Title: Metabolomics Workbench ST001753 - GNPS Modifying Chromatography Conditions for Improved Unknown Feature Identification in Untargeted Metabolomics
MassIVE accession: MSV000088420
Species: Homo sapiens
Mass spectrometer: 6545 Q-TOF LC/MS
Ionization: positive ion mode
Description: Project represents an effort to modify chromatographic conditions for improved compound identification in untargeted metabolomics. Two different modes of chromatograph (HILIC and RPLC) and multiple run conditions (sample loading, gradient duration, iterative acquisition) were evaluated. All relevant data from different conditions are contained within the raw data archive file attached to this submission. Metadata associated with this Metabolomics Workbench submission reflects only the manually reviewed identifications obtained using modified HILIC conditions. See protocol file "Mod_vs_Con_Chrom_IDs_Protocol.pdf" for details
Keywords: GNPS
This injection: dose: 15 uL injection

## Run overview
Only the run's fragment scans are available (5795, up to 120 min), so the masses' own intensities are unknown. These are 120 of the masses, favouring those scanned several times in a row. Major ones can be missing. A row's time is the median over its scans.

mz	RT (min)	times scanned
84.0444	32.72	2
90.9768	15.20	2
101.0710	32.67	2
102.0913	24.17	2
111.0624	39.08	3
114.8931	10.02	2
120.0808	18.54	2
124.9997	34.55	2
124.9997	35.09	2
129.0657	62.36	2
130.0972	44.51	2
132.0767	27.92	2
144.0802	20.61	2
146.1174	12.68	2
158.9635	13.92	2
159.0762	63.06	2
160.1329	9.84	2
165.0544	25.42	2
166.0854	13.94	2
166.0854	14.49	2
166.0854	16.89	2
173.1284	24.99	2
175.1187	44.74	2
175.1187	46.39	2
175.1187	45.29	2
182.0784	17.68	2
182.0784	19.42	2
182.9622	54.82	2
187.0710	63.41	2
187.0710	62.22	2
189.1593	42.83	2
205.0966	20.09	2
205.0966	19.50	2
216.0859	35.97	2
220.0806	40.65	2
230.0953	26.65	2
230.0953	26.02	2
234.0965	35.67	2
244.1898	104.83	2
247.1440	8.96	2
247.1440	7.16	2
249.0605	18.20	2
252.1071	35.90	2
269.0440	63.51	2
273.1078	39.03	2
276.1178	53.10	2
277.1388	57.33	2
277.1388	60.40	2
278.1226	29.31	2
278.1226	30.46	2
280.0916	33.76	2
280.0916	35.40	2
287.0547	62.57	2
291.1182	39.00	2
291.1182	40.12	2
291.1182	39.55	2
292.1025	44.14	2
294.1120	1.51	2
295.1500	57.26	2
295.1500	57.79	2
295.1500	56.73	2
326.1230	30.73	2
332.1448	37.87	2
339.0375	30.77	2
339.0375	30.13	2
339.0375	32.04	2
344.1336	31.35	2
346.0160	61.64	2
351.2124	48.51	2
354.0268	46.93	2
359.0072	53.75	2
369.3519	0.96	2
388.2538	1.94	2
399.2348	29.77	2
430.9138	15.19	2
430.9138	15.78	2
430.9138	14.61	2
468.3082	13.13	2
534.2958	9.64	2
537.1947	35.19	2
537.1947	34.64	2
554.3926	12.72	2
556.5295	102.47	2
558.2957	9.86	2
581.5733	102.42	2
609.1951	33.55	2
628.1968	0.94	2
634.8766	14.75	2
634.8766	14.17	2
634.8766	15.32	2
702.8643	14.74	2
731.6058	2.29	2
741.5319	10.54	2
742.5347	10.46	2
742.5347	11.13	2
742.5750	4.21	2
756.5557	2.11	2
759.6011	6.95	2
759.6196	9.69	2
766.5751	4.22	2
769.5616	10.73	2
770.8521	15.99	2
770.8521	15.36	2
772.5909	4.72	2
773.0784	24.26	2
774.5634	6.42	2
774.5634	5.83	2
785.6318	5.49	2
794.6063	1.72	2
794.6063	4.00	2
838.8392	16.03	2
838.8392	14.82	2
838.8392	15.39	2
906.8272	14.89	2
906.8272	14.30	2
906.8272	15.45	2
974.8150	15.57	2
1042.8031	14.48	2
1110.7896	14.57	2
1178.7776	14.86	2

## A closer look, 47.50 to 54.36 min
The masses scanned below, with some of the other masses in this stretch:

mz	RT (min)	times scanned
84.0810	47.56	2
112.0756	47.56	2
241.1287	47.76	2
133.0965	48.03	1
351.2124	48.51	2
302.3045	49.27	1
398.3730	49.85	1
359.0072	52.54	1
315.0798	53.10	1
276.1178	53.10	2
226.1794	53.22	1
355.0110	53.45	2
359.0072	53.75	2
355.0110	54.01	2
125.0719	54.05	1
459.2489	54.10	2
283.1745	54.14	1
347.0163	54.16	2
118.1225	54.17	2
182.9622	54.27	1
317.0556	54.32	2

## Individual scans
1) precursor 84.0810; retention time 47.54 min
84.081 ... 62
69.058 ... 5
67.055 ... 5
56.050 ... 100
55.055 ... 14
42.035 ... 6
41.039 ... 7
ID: Composition C5H10N+; not identified further.
Assigned peaks:
m/z 41.039 C3H5+ (loss of C2H5N)
m/z 42.035 C2H4N+ (loss of C3H6)
m/z 55.055 C4H7+ (loss of CH3N)
m/z 56.050 C3H6N+ (loss of C2H4)
m/z 67.055 C5H7+ (loss of NH3)
m/z 84.081 C5H10N+ precursor

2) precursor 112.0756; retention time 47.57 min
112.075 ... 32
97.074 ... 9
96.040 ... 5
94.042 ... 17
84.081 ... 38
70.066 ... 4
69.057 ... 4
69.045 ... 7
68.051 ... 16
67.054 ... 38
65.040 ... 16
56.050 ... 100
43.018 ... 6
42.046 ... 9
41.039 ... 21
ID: C6H10NO+; most likely C6H9NO as [M+H]+. No structure assigned.
Assigned peaks:
m/z 41.039 C3H5+ (loss of C3H5NO)
m/z 43.018 C2H3O+ (loss of C4H7N)
m/z 56.050 C3H6N+ (loss of C3H4O)
m/z 67.054 C5H7+ (loss of CH3NO)
m/z 84.081 C5H10N+ (loss of CO)
m/z 94.042 C6H6O+•
m/z 112.075 C6H10NO+ precursor
Possible structures for C6H9NO [M+H]+ (probability):
2,3,4,5-tetrahydropyridine-6-carbaldehyde, O=CC1=NCCCC1 0.32
1,2,3,4-tetrahydropyridine-5-carbaldehyde, O=CC1=CNCCC1 0.08
something else 0.60

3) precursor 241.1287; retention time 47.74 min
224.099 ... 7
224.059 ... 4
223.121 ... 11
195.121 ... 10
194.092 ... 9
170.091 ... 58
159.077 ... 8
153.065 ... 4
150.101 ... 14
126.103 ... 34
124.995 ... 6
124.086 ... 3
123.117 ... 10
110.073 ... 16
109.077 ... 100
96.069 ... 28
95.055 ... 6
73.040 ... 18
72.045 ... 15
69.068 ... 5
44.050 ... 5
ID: Formula C10H16N4O3, ion [M+H]+. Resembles Anserine (C(O)(CCN)=NC(Cc1cncn1C)C(=O)O) but not peak for peak; possibly an isomer. Class: Organic acids and derivatives > Peptidomimetics.
Assigned peaks:
m/z 72.045 C3H6NO+
m/z 109.077 C6H9N2+
m/z 124.086 C6H10N3+
m/z 126.103 C6H12N3+
m/z 170.091 C7H12N3O2+ (loss of C3H5NO)

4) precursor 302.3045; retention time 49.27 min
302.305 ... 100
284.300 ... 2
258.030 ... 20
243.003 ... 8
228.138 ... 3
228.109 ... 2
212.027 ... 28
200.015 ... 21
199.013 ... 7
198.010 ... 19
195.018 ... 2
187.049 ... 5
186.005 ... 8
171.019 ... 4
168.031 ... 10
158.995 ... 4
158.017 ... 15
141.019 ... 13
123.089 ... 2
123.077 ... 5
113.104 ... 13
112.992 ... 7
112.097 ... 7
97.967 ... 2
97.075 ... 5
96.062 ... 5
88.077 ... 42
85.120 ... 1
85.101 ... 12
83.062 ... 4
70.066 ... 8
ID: Ion formula probably C18H40NO2+.

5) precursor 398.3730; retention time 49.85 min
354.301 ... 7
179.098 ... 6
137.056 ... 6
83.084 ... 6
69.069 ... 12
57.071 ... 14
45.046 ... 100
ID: Tentative formulas, best first: C23H48N3O2+ 0.54. The first would be C23H47N3O2 as [M+H]+. If C23H48N3O2+: assigned product ions: 83.084 C6H11+, 69.069 C5H9+, 57.071 C4H9+. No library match.

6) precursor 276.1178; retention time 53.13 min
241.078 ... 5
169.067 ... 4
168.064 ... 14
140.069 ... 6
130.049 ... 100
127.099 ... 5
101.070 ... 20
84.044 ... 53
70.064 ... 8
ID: Putatively gamma-Glutamylglutamine (C10H17N3O6, [M+H]+): NC(=O)CCC(NC(=O)CCC(N)C(=O)O)C(=O)O The spectrum does not separate it from Glu-Gln (N=C(O)CCC(N=C(O)C(N)CCC(=O)O)C(=O)O). Compound class: Carboxylic acids and derivatives.
Assigned peaks:
m/z 84.044 C4H6NO+
m/z 101.070 C4H9N2O+
m/z 130.049 C5H8NO3+

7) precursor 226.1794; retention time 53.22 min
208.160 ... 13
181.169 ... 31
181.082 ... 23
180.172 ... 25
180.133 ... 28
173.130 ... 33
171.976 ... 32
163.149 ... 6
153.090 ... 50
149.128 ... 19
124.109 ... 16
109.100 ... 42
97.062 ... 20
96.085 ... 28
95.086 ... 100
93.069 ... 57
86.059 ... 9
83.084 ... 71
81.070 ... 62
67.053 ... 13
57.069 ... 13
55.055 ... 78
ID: Composition C13H24NO2+; not identified further.
Assigned peaks:
m/z 55.055 C4H7+
m/z 81.070 C6H9+
m/z 86.059 C4H8NO+
m/z 93.069 C7H9+
m/z 95.086 C7H11+
m/z 109.100 C8H13+
m/z 153.090 C9H13O2+ (loss of C4H11N)
m/z 163.149 C12H19+ (loss of CH5NO2)

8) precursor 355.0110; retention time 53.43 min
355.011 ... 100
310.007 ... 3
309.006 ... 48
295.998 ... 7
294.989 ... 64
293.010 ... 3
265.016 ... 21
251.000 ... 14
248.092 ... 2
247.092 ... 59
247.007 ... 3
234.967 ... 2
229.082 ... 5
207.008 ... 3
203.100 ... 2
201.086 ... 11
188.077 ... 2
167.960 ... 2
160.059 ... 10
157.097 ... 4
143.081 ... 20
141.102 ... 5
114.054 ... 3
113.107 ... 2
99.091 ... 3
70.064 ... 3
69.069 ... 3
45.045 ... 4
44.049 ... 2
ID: Losses from the precursor: CH2O2 to 309.006, C2H4O2 to 294.989. By mass alone: 143.081 C6H11N2O2+, 99.091 C5H11N2+. Formula: undetermined. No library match.

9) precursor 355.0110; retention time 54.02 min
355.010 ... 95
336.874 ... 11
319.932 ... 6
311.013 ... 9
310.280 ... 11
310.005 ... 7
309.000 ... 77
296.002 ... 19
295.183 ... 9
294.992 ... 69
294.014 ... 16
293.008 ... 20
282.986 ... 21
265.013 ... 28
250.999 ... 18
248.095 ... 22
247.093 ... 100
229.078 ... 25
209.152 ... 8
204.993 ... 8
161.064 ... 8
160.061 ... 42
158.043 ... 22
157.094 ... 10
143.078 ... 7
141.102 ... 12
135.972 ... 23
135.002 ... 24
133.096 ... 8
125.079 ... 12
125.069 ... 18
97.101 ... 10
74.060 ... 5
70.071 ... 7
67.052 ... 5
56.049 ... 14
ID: Ion formula probably C15H10ClF2N2O2S+.

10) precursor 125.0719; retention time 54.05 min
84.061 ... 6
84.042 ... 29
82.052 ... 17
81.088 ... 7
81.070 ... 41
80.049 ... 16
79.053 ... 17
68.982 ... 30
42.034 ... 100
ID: Losses from the precursor: CH3NO to 80.049. By mass alone: 81.070 C6H9+, 80.049 C5H6N+, 42.034 C2H4N+. Formula: undetermined. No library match.

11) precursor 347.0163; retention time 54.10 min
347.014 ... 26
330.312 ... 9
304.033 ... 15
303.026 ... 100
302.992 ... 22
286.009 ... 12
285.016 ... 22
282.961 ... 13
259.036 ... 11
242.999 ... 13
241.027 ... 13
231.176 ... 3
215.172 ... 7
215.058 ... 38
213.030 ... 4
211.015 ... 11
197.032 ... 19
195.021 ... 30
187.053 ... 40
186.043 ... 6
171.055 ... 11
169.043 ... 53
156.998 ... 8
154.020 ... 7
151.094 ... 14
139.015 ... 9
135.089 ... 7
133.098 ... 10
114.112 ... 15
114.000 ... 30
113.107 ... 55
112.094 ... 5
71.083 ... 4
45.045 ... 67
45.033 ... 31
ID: Losses from the precursor: CO2 to 303.026. By mass alone: 113.107 C6H13N2+, 45.033 C2H5O+. Formula: undetermined. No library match.

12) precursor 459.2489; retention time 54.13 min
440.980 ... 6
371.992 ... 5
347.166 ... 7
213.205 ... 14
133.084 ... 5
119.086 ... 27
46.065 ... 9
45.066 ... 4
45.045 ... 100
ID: By mass alone: 119.086 C9H11+, 46.065 C2H8N+. Tentative formulas, best first: C25H35N2O6+ 0.14. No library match.

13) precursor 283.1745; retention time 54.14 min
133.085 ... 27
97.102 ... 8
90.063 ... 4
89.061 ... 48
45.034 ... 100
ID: By mass alone: 97.102 C7H13+, 45.034 C2H5O+. Formula: undetermined. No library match.

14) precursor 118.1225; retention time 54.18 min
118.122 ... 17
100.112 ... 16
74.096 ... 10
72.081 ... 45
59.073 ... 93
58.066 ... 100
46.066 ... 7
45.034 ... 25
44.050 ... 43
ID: Likely N,N-Diethylethanolamine, CCN(CC)CCO (C6H15NO, [M+H]+). Likely class: Organonitrogen compounds.
Assigned peaks:
m/z 44.050 C2H6N+ (loss of C4H10O)
m/z 45.034 C2H5O+ (loss of C4H11N)
m/z 46.066 C2H8N+ (loss of C4H8O)
m/z 58.066 C3H8N+ (loss of C3H8O)
m/z 72.081 C4H10N+ (loss of C2H6O)
m/z 74.096 C4H12N+ (loss of C2H4O)
m/z 100.112 C6H14N+ (loss of H2O)
m/z 118.122 C6H16NO+ precursor
Possible structures for C6H15NO [M+H]+ (probability):
N,N-Diethylethanolamine, CCN(CC)CCO 0.80
something else 0.20

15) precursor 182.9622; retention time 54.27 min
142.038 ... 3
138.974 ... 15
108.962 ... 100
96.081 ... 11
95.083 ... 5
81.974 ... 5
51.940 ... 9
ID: Reads as inorganic or metal-containing ion. A better scan would help confirm this.

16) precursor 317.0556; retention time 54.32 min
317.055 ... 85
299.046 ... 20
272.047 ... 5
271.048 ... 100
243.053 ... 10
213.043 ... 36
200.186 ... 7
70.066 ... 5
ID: Losses from the precursor: H2O to 299.046. By mass alone: 70.066 C4H8N+. Tentative formulas, best first: C10H13N4O6S+ 0.14. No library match.

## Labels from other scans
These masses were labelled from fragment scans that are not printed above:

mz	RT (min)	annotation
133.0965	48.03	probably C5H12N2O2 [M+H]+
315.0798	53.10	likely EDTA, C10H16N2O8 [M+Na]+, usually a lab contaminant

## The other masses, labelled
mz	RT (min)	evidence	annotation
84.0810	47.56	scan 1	C5H10N+
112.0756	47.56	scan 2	probably C6H9NO [M+H]+
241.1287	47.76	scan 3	tentatively Anserine or an isomer, C10H16N4O3 [M+H]+
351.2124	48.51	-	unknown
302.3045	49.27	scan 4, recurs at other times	tentatively C18H40NO2+ (perhaps background, or a peak's tail)
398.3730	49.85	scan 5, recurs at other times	unknown (perhaps background, or a peak's tail)
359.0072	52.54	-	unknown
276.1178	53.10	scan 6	putatively gamma-Glutamylglutamine or an isomer, C10H17N3O6 [M+H]+
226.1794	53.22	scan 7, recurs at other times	C13H24NO2+ (perhaps background, or a peak's tail)
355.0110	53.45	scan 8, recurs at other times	unknown (perhaps background, or a peak's tail)
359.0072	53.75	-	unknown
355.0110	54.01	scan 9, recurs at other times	tentatively C15H10ClF2N2O2S+ (perhaps background, or a peak's tail)
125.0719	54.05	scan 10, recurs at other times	unknown (perhaps background, or a peak's tail)
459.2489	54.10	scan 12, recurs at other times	unknown (perhaps background, or a peak's tail)
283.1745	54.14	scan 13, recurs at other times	unknown (perhaps background, or a peak's tail)
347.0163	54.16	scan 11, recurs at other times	unknown (perhaps background, or a peak's tail)
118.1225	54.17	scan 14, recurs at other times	likely N,N-Diethylethanolamine, C6H15NO [M+H]+, usually a lab contaminant (perhaps background, or a peak's tail)
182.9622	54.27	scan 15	probably an inorganic or metal-containing ion
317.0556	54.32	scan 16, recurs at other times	unknown (perhaps background, or a peak's tail)